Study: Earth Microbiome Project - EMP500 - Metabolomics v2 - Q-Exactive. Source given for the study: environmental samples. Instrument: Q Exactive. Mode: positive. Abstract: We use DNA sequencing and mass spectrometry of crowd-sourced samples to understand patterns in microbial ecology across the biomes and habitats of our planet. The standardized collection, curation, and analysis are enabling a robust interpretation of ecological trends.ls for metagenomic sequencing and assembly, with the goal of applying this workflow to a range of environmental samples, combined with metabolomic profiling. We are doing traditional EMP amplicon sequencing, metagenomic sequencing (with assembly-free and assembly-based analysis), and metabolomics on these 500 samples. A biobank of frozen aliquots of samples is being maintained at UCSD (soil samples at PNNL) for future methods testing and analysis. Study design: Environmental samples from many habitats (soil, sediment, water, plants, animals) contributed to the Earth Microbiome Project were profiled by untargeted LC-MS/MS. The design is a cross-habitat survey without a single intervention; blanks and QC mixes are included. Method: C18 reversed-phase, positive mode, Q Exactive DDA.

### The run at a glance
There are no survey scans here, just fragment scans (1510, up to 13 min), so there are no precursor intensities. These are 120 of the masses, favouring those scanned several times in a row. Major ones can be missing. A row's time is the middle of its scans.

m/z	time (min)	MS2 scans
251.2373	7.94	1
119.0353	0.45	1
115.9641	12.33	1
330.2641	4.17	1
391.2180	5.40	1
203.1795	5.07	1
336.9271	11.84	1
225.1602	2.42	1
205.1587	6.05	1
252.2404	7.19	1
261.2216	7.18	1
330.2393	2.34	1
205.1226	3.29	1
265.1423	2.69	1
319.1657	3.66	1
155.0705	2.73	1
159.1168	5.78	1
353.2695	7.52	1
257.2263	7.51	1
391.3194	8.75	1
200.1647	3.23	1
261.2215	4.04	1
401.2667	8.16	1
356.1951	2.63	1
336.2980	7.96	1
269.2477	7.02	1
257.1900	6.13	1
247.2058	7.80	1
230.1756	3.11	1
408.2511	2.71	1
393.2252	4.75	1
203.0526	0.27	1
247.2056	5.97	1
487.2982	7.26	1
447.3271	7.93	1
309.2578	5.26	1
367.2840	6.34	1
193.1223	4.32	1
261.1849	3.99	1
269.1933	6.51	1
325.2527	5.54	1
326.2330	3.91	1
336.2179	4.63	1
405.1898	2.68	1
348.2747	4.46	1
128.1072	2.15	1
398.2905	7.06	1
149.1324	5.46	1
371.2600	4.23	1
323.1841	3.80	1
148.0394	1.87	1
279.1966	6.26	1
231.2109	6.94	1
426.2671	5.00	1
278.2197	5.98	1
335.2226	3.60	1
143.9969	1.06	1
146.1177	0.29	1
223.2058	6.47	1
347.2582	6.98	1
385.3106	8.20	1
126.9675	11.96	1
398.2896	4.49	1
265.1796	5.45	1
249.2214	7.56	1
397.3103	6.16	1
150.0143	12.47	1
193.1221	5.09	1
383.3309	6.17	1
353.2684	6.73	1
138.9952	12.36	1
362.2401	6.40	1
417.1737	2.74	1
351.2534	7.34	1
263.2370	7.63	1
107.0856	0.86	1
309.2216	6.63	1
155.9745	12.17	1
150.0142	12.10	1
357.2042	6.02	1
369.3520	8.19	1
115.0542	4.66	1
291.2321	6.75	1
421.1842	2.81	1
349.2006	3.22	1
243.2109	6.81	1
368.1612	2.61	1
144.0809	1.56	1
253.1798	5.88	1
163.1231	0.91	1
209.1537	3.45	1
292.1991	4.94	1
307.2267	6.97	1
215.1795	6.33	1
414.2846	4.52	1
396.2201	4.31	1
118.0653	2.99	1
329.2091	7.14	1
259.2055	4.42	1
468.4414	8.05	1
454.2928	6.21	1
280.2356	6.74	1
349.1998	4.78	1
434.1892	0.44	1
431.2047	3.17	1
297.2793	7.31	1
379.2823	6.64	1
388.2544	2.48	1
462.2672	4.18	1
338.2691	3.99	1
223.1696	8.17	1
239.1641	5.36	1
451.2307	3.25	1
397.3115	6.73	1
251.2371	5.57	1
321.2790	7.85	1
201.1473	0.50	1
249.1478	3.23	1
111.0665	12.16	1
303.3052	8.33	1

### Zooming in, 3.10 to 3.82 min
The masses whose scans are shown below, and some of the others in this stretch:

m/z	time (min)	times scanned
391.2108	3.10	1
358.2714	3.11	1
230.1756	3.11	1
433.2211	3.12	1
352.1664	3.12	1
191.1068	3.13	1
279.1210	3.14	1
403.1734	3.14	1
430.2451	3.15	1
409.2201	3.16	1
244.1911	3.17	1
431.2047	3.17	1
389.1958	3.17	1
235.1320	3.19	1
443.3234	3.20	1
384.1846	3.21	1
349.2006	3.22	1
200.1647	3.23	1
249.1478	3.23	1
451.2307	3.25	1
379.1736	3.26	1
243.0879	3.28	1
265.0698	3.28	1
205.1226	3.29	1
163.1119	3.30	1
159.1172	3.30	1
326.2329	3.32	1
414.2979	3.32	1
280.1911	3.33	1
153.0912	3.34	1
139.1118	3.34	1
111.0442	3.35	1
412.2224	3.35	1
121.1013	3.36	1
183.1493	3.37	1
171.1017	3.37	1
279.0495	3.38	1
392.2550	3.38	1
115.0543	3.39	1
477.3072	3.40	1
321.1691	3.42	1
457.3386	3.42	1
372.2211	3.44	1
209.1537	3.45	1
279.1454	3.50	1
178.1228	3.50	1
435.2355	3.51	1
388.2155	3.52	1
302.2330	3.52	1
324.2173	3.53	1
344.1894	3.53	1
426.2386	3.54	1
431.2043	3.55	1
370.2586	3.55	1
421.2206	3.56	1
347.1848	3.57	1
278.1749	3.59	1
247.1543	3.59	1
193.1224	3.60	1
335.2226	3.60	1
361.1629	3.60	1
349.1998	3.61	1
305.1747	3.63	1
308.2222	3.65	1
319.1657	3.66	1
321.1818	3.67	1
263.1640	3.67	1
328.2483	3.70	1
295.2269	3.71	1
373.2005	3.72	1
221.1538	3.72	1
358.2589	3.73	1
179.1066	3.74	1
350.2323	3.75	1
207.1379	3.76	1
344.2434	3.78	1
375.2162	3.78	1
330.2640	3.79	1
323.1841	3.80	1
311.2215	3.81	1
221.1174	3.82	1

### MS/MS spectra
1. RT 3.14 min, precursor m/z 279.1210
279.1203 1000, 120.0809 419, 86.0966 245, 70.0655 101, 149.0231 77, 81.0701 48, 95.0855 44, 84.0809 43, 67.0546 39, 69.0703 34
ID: Fragments with one fitting formula: 120.0809 C8H10N+, 95.0855 C7H11+, 86.0966 C5H12N+, 84.0809 C5H10N+, 81.0701 C6H9+, 70.0655 C4H8N+, 69.0703 C5H9+, 67.0546 C5H7+. Often a marker: 120.0809 (phenylalanine immonium), 86.0966 (leucine or isoleucine immonium), 70.0655 (proline immonium); isomers are possible.

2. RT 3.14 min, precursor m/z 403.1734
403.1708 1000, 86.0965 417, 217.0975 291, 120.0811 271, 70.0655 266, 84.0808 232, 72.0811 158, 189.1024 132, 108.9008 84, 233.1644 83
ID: Fragments with one fitting formula: 120.0811 C8H10N+, 86.0965 C5H12N+, 84.0808 C5H10N+, 72.0811 C4H10N+, 70.0655 C4H8N+. Often a marker: 120.0811 (phenylalanine immonium), 86.0965 (leucine or isoleucine immonium), 84.0808 (lysine or pipecolate immonium); isomers are possible.

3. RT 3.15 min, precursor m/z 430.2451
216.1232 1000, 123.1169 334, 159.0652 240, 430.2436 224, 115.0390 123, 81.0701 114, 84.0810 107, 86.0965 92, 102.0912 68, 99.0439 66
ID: Likely COC(=O)CCC(=O)OCCN1C(C)(C)CC(OC(=O)CCC(=O)OC)CC1(C)C (C21H35NO8, [M+H]+).
Peak formulas, by exact mass:
  m/z 81.0701 C6H9+
  m/z 84.0810 C5H10N+ tetrahydropyridinium (piperidine type)
  m/z 86.0965 C5H12N+
  m/z 99.0439 C5H7O2+
  m/z 102.0912 C5H12NO+
  m/z 115.0390 C5H7O3+ from *C(=O)CCC(=O)OC
  m/z 123.1169 C9H15+
  m/z 159.0652 C7H11O4+ from *CCOC(=O)CCC(=O)OC
  m/z 216.1232 C10H18NO4+
  m/z 430.2436 precursor
Ranked candidates for C21H35NO8 [M+H]+:
  COC(=O)CCC(=O)OCCN1C(C)(C)CC(OC(=O)CCC(=O)OC)CC1(C)C (0.76)
  not listed (0.24)

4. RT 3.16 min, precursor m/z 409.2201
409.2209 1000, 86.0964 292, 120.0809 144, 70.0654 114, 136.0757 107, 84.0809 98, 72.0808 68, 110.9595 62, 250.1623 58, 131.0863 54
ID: Fragments with one fitting formula: 136.0757 C8H10NO+, 120.0809 C8H10N+, 86.0964 C5H12N+, 84.0809 C5H10N+, 72.0808 C4H10N+, 70.0654 C4H8N+. Often a marker: 136.0757 (tyrosine immonium), 120.0809 (phenylalanine immonium), 86.0964 (leucine or isoleucine immonium); isomers are possible.

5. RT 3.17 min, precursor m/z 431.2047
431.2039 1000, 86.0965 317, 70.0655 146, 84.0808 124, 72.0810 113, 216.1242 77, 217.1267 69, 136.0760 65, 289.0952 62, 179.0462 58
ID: Fragments with one fitting formula: 136.0760 C8H10NO+, 86.0965 C5H12N+, 84.0808 C5H10N+, 72.0810 C4H10N+, 70.0655 C4H8N+. Often a marker: 136.0760 (tyrosine immonium), 86.0965 (leucine or isoleucine immonium), 84.0808 (lysine or pipecolate immonium); isomers are possible.

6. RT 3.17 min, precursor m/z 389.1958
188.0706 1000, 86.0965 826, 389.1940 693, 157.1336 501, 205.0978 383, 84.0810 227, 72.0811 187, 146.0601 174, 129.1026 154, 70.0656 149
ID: Fragments with one fitting formula: 157.1336 C8H17N2O+, 129.1026 C6H13N2O+, 86.0965 C5H12N+, 84.0810 C5H10N+, 72.0811 C4H10N+, 70.0656 C4H8N+. Often a marker: 86.0965 (leucine or isoleucine immonium), 84.0810 (lysine or pipecolate immonium); isomers are possible.

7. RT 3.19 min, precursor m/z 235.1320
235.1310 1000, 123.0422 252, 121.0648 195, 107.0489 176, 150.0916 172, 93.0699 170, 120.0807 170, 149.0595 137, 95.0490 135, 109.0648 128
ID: Fragments with one fitting formula: 121.0648 C8H9O+, 109.0648 C7H9O+, 107.0489 C7H7O+, 95.0490 C6H7O+, 93.0699 C7H9+.

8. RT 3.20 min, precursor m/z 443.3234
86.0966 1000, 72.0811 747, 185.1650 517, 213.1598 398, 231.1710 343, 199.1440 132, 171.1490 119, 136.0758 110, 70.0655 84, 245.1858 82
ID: Likely formula C22H42N4O5 ([M+H]+, ion C22H43N4O5+). Likely class: Polypeptides.
Peak formulas, by exact mass:
  m/z 70.0655 C4H8N+
  m/z 72.0811 C4H10N+
  m/z 86.0966 C5H12N+
  m/z 136.0758 C8H10NO+
  m/z 171.1490 C9H19N2O+
  m/z 185.1650 C10H21N2O+
  m/z 199.1440 C10H19N2O2+
  m/z 213.1598 C11H21N2O2+
  m/z 231.1710 C11H23N2O3+
  m/z 245.1858 C12H25N2O3+

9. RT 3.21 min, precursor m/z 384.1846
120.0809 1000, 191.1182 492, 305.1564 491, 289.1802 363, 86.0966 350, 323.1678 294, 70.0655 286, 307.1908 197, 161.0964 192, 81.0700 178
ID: Fragments with one fitting formula: 120.0809 C8H10N+, 86.0966 C5H12N+, 81.0700 C6H9+, 70.0655 C4H8N+. Often a marker: 120.0809 (phenylalanine immonium), 86.0966 (leucine or isoleucine immonium), 70.0655 (proline immonium); isomers are possible.

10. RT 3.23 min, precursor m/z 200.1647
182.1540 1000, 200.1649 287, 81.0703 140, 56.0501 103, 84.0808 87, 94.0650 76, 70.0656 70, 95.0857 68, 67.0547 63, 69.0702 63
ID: Likely formula C11H21NO2 ([M+H]+, ion C11H22NO2+).
Peak formulas, by exact mass:
  m/z 56.0501 C3H6N+
  m/z 67.0547 C5H7+
  m/z 69.0702 C5H9+
  m/z 70.0656 C4H8N+
  m/z 81.0703 C6H9+
  m/z 84.0808 C5H10N+
  m/z 94.0650 C6H8N+
  m/z 95.0857 C7H11+
  m/z 182.1540 C11H20NO+
  m/z 200.1649 precursor
Ranked candidates:
  11-iminoundecanoic acid, N=CCCCCCCCCCC(=O)O as [M+H]+ (0.25)
  11-amino-10-hydroxyundecanoic acid, NCC(O)CCCCCCCCC(=O)O as [M+H-H2O]+ (0.08)
  not listed (0.67)

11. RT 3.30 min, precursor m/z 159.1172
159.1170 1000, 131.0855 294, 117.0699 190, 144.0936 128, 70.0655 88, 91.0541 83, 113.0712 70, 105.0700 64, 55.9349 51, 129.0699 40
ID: Mass differences fit C3H6 to 117.0699, C5H8 to 91.0541. Fragments with one fitting formula: 129.0699 C10H9+, 117.0699 C9H9+, 105.0700 C8H9+, 91.0541 C7H7+. Often a marker: 91.0541 (benzyl or tropylium); isomers are possible.

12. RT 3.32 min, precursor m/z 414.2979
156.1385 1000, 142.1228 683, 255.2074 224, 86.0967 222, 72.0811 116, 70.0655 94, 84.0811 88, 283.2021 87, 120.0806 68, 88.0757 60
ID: Fragments with one fitting formula: 156.1385 C9H18NO+, 142.1228 C8H16NO+, 120.0806 C8H10N+, 88.0757 C4H10NO+, 86.0967 C5H12N+, 84.0811 C5H10N+, 72.0811 C4H10N+, 70.0655 C4H8N+. Often a marker: 86.0967 (leucine or isoleucine immonium); isomers are possible.

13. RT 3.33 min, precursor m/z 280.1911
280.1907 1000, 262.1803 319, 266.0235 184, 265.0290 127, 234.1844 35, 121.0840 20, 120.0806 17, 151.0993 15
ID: Likely formula C16H25NO3 ([M+H]+, ion C16H26NO3+). A better scan would help confirm this.
Peak formulas, by exact mass:
  m/z 120.0806 C8H10N+
  m/z 234.1844 C15H24NO+
  m/z 262.1803 C16H24NO2+
  m/z 280.1907 precursor

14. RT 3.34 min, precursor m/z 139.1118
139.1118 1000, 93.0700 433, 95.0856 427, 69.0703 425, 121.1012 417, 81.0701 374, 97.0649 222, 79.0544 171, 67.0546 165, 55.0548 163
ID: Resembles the [M+H-2H2O]+ spectrum of 10-Hydroxydecanoic acid (O=C(O)CCCCCCCCCO, m/z 153.1274); the precursor differs by -CH2. Ion formula C9H15O+. Treat the relationship as a lead only.
Peak formulas, by exact mass:
  m/z 55.0548 C4H7+
  m/z 67.0546 C5H7+
  m/z 69.0703 C5H9+
  m/z 79.0544 C6H7+
  m/z 81.0701 C6H9+
  m/z 93.0700 C7H9+
  m/z 95.0856 C7H11+
  m/z 97.0649 C6H9O+
  m/z 139.1118 precursor

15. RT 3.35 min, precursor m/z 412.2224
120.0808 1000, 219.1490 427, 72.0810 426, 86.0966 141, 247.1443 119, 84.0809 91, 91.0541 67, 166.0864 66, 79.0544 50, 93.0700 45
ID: Likely formula C23H29N3O4 ([M+H]+, ion C23H30N3O4+).
Peak formulas, by exact mass:
  m/z 72.0810 C4H10N+
  m/z 79.0544 C6H7+
  m/z 84.0809 C5H10N+
  m/z 86.0966 C5H12N+
  m/z 91.0541 C7H7+
  m/z 93.0700 C7H9+
  m/z 120.0808 C8H10N+
  m/z 166.0864 C9H12NO2+
  m/z 219.1490 C13H19N2O+
  m/z 247.1443 C14H19N2O2+

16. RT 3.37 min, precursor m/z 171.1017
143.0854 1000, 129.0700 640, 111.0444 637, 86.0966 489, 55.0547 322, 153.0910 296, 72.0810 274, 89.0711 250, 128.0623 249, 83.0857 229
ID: Mass differences fit H2O to 153.0910. Fragments with one fitting formula: 111.0444 C6H7O2+, 83.0857 C6H11+, 55.0547 C4H7+.

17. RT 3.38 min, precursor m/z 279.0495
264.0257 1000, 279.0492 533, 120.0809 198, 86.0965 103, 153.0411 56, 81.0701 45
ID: Ranked ion formulas (unconfirmed): C13H16BrN2+, score 0.32.

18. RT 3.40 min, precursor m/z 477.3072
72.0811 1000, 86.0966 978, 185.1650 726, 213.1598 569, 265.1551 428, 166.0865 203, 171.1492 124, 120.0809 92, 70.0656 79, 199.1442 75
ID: Likely formula C25H40N4O5 ([M+H]+, ion C25H41N4O5+).
Peak formulas, by exact mass:
  m/z 70.0656 C4H8N+
  m/z 72.0811 C4H10N+
  m/z 86.0966 C5H12N+
  m/z 120.0809 C8H10N+
  m/z 166.0865 C9H12NO2+
  m/z 171.1492 C9H19N2O+
  m/z 185.1650 C10H21N2O+
  m/z 199.1442 C10H19N2O2+
  m/z 213.1598 C11H21N2O2+
  m/z 265.1551 C14H21N2O3+
Ranked candidates for C25H40N4O5 [M+H]+:
  CCC(C)C(N)C(=O)NC(C(=O)NC(C(=O)NC(Cc1ccccc1)C(=O)O)C(C)C)C(C)C (in silico) (0.19)
  CC(C)CC(N)C(=O)NC(C(=O)NC(C(=O)NC(Cc1ccccc1)C(=O)O)C(C)C)C(C)C (in silico) (0.03)
  not listed (0.78)

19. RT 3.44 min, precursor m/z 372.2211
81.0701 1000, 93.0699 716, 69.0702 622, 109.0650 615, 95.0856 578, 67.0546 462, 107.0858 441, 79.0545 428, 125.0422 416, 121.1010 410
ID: Ranked ion formulas (unconfirmed): C19H34NO4S+, score 0.81. The first would be C19H33NO4S as [M+H]+. Assuming C19H34NO4S+: assigned product ions: 125.0422 C7H9S+, 109.0650 C7H9O+, 107.0858 C8H11+, 95.0856 C7H11+, 93.0699 C7H9+, 81.0701 C6H9+, 79.0545 C6H7+, 69.0702 C5H9+, 67.0546 C5H7+.

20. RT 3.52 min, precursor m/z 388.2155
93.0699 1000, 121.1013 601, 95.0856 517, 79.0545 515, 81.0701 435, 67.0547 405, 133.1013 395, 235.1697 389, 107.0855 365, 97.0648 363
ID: Ion formula probably C19H34NO5S+.
Peak formulas, by exact mass:
  m/z 67.0547 C5H7+
  m/z 79.0545 C6H7+
  m/z 81.0701 C6H9+
  m/z 93.0699 C7H9+
  m/z 95.0856 C7H11+
  m/z 97.0648 C6H9O+
  m/z 107.0855 C8H11+
  m/z 235.1697 C15H23O2+

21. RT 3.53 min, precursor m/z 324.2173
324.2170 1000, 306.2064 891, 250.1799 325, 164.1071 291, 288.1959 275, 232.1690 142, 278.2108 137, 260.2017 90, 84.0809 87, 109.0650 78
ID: Ion formula C18H30NO4+; adduct and structure open.
Peak formulas, by exact mass:
  m/z 84.0809 C5H10N+
  m/z 109.0650 C7H9O+
  m/z 164.1071 C10H14NO+
  m/z 232.1690 C15H22NO+
  m/z 250.1799 C15H24NO2+
  m/z 260.2017 C17H26NO+
  m/z 278.2108 C17H28NO2+
  m/z 288.1959 C18H26NO2+
  m/z 306.2064 C18H28NO3+
  m/z 324.2170 precursor

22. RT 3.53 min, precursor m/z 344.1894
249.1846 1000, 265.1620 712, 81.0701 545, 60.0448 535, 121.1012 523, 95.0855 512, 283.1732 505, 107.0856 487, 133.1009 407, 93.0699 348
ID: Ion formula probably C17H30NO4S+.
Peak formulas, by exact mass:
  m/z 60.0448 C2H6NO+
  m/z 81.0701 C6H9+
  m/z 93.0699 C7H9+
  m/z 95.0855 C7H11+
  m/z 107.0856 C8H11+
  m/z 249.1846 C16H25O2+
  m/z 265.1620 C16H25OS+
  m/z 283.1732 C16H27O2S+

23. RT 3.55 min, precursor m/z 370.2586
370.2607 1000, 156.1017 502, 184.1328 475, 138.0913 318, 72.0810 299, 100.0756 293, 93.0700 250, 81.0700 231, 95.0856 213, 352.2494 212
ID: Ion formula probably C20H36NO5+.
Peak formulas, by exact mass:
  m/z 72.0810 C4H10N+
  m/z 81.0700 C6H9+
  m/z 93.0700 C7H9+
  m/z 95.0856 C7H11+
  m/z 100.0756 C5H10NO+
  m/z 138.0913 C8H12NO+
  m/z 156.1017 C8H14NO2+
  m/z 184.1328 C10H18NO2+
  m/z 352.2494 C20H34NO4+
  m/z 370.2607 precursor

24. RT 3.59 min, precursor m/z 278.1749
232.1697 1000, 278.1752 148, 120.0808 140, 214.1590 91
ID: Likely formula C16H23NO3 ([M+H]+, ion C16H24NO3+). Likely class: Carboxylic acids and derivatives.
Peak formulas, by exact mass:
  m/z 120.0808 C8H10N+
  m/z 214.1590 C15H20N+
  m/z 232.1697 C15H22NO+
  m/z 278.1752 precursor
Ranked candidates for C16H23NO3 [M+H]+:
  CCCCCC(=O)CNC(Cc1ccccc1)C(=O)O (in silico) (0.18)
  not listed (0.82)

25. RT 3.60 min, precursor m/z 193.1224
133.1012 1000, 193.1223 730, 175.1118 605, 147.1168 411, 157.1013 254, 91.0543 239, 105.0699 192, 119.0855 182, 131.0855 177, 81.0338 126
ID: Ion formula C12H17O2+; adduct and structure open.
Peak formulas, by exact mass:
  m/z 81.0338 C5H5O+
  m/z 91.0543 C7H7+
  m/z 105.0699 C8H9+
  m/z 119.0855 C9H11+
  m/z 157.1013 C12H13+
  m/z 175.1118 C12H15O+
  m/z 193.1223 precursor

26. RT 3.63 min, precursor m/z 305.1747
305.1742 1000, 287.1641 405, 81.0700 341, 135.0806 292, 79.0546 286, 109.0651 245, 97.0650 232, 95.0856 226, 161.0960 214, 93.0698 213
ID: Ion formula C18H25O4+; adduct and structure open.
Peak formulas, by exact mass:
  m/z 79.0546 C6H7+
  m/z 81.0700 C6H9+
  m/z 93.0698 C7H9+
  m/z 95.0856 C7H11+
  m/z 97.0650 C6H9O+
  m/z 109.0651 C7H9O+
  m/z 135.0806 C9H11O+
  m/z 161.0960 C11H13O+
  m/z 287.1641 C18H23O3+
  m/z 305.1742 precursor

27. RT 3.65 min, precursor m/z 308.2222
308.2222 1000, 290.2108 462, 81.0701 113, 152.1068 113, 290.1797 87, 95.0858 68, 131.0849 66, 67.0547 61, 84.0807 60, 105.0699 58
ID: Ion formula C18H30NO3+; adduct and structure open.
Peak formulas, by exact mass:
  m/z 67.0547 C5H7+
  m/z 81.0701 C6H9+
  m/z 84.0807 C5H10N+
  m/z 95.0858 C7H11+
  m/z 105.0699 C8H9+
  m/z 152.1068 C9H14NO+
  m/z 290.2108 C18H28NO2+
  m/z 308.2222 precursor

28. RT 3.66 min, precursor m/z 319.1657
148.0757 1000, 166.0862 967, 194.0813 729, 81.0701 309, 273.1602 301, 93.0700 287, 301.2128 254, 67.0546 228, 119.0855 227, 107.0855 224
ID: Ion formula probably C17H23N2O4+.
Peak formulas, by exact mass:
  m/z 67.0546 C5H7+
  m/z 81.0701 C6H9+
  m/z 93.0700 C7H9+
  m/z 107.0855 C8H11+
  m/z 119.0855 C9H11+
  m/z 148.0757 C9H10NO+
  m/z 166.0862 C9H12NO2+
  m/z 194.0813 C10H12NO3+
  m/z 273.1602 C16H21N2O2+

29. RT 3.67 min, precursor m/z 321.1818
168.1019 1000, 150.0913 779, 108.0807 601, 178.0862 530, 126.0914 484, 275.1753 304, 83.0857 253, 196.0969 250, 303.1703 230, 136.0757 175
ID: Likely formula C17H24N2O4 ([M+H]+, ion C17H25N2O4+).
Peak formulas, by exact mass:
  m/z 83.0857 C6H11+
  m/z 108.0807 C7H10N+
  m/z 126.0914 C7H12NO+
  m/z 136.0757 C8H10NO+
  m/z 150.0913 C9H12NO+
  m/z 168.1019 C9H14NO2+
  m/z 178.0862 C10H12NO2+
  m/z 196.0969 C10H14NO3+
  m/z 275.1753 C16H23N2O2+
  m/z 303.1703 C17H23N2O3+

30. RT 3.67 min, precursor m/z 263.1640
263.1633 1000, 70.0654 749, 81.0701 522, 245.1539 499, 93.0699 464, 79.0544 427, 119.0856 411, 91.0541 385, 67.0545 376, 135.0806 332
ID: Mass differences fit H2O to 245.1539. Fragments with one fitting formula: 135.0806 C9H11O+, 119.0856 C9H11+, 93.0699 C7H9+, 91.0541 C7H7+, 81.0701 C6H9+, 79.0544 C6H7+, 70.0654 C4H8N+, 67.0545 C5H7+. Often a marker: 91.0541 (benzyl or tropylium), 70.0654 (proline immonium); isomers are possible.

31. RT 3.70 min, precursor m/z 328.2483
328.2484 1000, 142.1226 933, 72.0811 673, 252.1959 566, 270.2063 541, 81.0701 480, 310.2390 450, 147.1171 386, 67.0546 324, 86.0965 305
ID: Ion formula C18H34NO4+; adduct and structure open.
Peak formulas, by exact mass:
  m/z 67.0546 C5H7+
  m/z 72.0811 C4H10N+
  m/z 81.0701 C6H9+
  m/z 86.0965 C5H12N+
  m/z 142.1226 C8H16NO+
  m/z 252.1959 C15H26NO2+
  m/z 270.2063 C15H28NO3+
  m/z 310.2390 C18H32NO3+
  m/z 328.2484 precursor

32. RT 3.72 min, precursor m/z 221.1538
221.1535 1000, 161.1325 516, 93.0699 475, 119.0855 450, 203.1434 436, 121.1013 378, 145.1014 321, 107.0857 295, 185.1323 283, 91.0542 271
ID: Ion formula C14H21O2+; adduct and structure open.
Peak formulas, by exact mass:
  m/z 91.0542 C7H7+
  m/z 93.0699 C7H9+
  m/z 107.0857 C8H11+
  m/z 119.0855 C9H11+
  m/z 161.1325 C12H17+
  m/z 185.1323 C14H17+
  m/z 203.1434 C14H19O+
  m/z 221.1535 precursor

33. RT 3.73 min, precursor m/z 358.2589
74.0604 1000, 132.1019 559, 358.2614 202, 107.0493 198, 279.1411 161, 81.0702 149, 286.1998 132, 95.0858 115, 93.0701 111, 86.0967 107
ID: Ion formula C19H36NO5+; adduct and structure open.
Peak formulas, by exact mass:
  m/z 74.0604 C3H8NO+
  m/z 81.0702 C6H9+
  m/z 86.0967 C5H12N+
  m/z 93.0701 C7H9+
  m/z 95.0858 C7H11+
  m/z 107.0493 C7H7O+
  m/z 132.1019 C6H14NO2+
  m/z 358.2614 precursor

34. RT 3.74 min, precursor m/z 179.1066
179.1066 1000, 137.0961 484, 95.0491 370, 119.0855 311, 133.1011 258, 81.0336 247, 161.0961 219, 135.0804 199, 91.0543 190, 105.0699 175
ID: Ion formula C11H15O2+; adduct and structure open.
Peak formulas, by exact mass:
  m/z 81.0336 C5H5O+
  m/z 91.0543 C7H7+
  m/z 95.0491 C6H7O+
  m/z 105.0699 C8H9+
  m/z 119.0855 C9H11+
  m/z 135.0804 C9H11O+
  m/z 137.0961 C9H13O+
  m/z 161.0961 C11H13O+
  m/z 179.1066 precursor

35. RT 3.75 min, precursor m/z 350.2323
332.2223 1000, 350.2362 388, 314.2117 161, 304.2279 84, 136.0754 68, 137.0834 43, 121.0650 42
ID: Ion formula C20H32NO4+; adduct and structure open.
Peak formulas, by exact mass:
  m/z 121.0650 C8H9O+
  m/z 136.0754 C8H10NO+
  m/z 304.2279 C19H30NO2+
  m/z 314.2117 C20H28NO2+
  m/z 332.2223 C20H30NO3+
  m/z 350.2362 precursor

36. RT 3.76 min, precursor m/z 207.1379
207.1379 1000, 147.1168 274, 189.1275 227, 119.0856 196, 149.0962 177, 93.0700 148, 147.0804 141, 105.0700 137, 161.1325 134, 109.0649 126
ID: Likely formula C13H18O2 ([M+H]+, ion C13H19O2+).
Peak formulas, by exact mass:
  m/z 93.0700 C7H9+
  m/z 105.0700 C8H9+
  m/z 109.0649 C7H9O+
  m/z 119.0856 C9H11+
  m/z 147.0804 C10H11O+
  m/z 149.0962 C10H13O+
  m/z 161.1325 C12H17+
  m/z 189.1275 C13H17O+
  m/z 207.1379 precursor
Ranked candidates for C13H18O2 [M+H]+:
  CC1=CCC2(O1)C(C)=CC(=O)CC2(C)C (0.05)
  4-Oxo-b-ionone, CC(=O)C=CC1=C(C)C(=O)CCC1(C)C (0.05)
  3,5,5-trimethyl-4-[(E)-3-oxobut-1-enyl]cyclohex-2-en-1-one, CC(=O)C=CC1C(C)=CC(=O)CC1(C)C (0.05)
  C=C1C=CCC(C)(C)C1(O)C=CC(C)=O (0.03)
  not listed (0.82)

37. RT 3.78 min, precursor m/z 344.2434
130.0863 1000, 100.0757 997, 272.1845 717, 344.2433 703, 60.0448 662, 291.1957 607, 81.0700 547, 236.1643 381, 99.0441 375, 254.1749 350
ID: Ion formula C18H34NO5+; adduct and structure open.
Peak formulas, by exact mass:
  m/z 60.0448 C2H6NO+
  m/z 81.0700 C6H9+
  m/z 99.0441 C5H7O2+
  m/z 100.0757 C5H10NO+
  m/z 130.0863 C6H12NO2+
  m/z 254.1749 C14H24NO3+
  m/z 291.1957 C18H27O3+
  m/z 344.2433 precursor

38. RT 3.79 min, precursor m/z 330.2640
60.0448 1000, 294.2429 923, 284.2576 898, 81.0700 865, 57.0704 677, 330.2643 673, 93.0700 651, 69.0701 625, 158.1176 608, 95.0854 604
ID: Ion formula C18H36NO4+; adduct and structure open.
Peak formulas, by exact mass:
  m/z 57.0704 C4H9+
  m/z 60.0448 C2H6NO+
  m/z 69.0701 C5H9+
  m/z 81.0700 C6H9+
  m/z 93.0700 C7H9+
  m/z 95.0854 C7H11+
  m/z 158.1176 C8H16NO2+
  m/z 284.2576 C17H34NO2+
  m/z 294.2429 C18H32NO2+
  m/z 330.2643 precursor

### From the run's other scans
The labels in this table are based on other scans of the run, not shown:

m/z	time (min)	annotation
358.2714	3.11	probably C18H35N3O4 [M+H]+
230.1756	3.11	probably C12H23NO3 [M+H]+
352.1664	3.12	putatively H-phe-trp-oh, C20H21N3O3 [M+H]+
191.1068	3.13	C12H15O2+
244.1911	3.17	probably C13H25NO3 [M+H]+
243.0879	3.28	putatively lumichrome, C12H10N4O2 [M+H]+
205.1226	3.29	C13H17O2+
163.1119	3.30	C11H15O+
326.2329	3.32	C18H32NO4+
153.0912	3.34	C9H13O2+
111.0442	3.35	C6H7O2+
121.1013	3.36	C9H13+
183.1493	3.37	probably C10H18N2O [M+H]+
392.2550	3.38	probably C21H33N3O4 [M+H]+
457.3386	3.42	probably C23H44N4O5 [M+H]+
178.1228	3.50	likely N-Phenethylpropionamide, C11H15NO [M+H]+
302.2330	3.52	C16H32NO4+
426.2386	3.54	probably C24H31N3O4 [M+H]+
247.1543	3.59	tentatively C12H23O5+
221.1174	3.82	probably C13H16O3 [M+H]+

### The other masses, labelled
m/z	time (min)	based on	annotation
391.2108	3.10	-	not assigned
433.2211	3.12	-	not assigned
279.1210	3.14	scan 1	not assigned
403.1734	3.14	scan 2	not assigned
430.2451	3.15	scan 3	likely COC(=O)CCC(=O)OCCN1C(C)(C)CC(OC(=O)CCC(=O)OC)CC1(C)C, C21H35NO8 [M+H]+, usually a lab contaminant
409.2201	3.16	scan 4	not assigned
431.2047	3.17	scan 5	not assigned
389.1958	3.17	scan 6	not assigned
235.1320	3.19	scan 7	not assigned
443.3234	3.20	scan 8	probably C22H42N4O5 [M+H]+
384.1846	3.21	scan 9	not assigned
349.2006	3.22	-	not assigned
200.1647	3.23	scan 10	probably C11H21NO2 [M+H]+
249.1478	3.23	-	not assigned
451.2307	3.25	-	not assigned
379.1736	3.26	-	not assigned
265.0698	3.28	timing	probably [M+Na]+ of the molecule that gives 243.0879 (putatively lumichrome)
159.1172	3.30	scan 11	not assigned
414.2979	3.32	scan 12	not assigned
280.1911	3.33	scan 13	probably C16H25NO3 [M+H]+
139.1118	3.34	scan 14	C9H15O+
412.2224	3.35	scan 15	probably C23H29N3O4 [M+H]+
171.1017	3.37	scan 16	not assigned
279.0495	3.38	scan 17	not assigned
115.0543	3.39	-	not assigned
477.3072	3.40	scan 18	probably C25H40N4O5 [M+H]+
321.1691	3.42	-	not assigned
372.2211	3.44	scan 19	not assigned
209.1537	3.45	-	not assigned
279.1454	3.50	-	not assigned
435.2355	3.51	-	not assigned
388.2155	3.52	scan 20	tentatively C19H34NO5S+
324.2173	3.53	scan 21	C18H30NO4+
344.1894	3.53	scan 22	tentatively C17H30NO4S+
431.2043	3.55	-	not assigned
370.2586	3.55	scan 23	tentatively C20H36NO5+
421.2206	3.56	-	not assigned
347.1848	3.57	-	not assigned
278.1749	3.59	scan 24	probably C16H23NO3 [M+H]+
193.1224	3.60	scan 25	C12H17O2+
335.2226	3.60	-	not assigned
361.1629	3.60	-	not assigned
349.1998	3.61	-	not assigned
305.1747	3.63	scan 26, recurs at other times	C18H25O4+ (perhaps background, or a peak's tail)
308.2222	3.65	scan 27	C18H30NO3+
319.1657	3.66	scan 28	tentatively C17H23N2O4+
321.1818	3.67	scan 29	probably C17H24N2O4 [M+H]+
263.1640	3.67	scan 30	not assigned
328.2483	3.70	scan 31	C18H34NO4+
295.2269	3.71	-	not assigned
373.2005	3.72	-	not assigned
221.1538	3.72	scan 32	C14H21O2+
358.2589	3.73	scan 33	C19H36NO5+
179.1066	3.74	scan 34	C11H15O2+
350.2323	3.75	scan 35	C20H32NO4+
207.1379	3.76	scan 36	probably C13H18O2 [M+H]+
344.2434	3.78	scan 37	C18H34NO5+
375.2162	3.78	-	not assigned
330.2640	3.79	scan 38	C18H36NO4+
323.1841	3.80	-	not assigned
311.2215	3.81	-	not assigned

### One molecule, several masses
- At 3.28 min, 2 masses probably come from one molecule, putatively lumichrome (C12H10N4O2): 243.0879 [M+H]+ and 265.0698 [M+Na]+.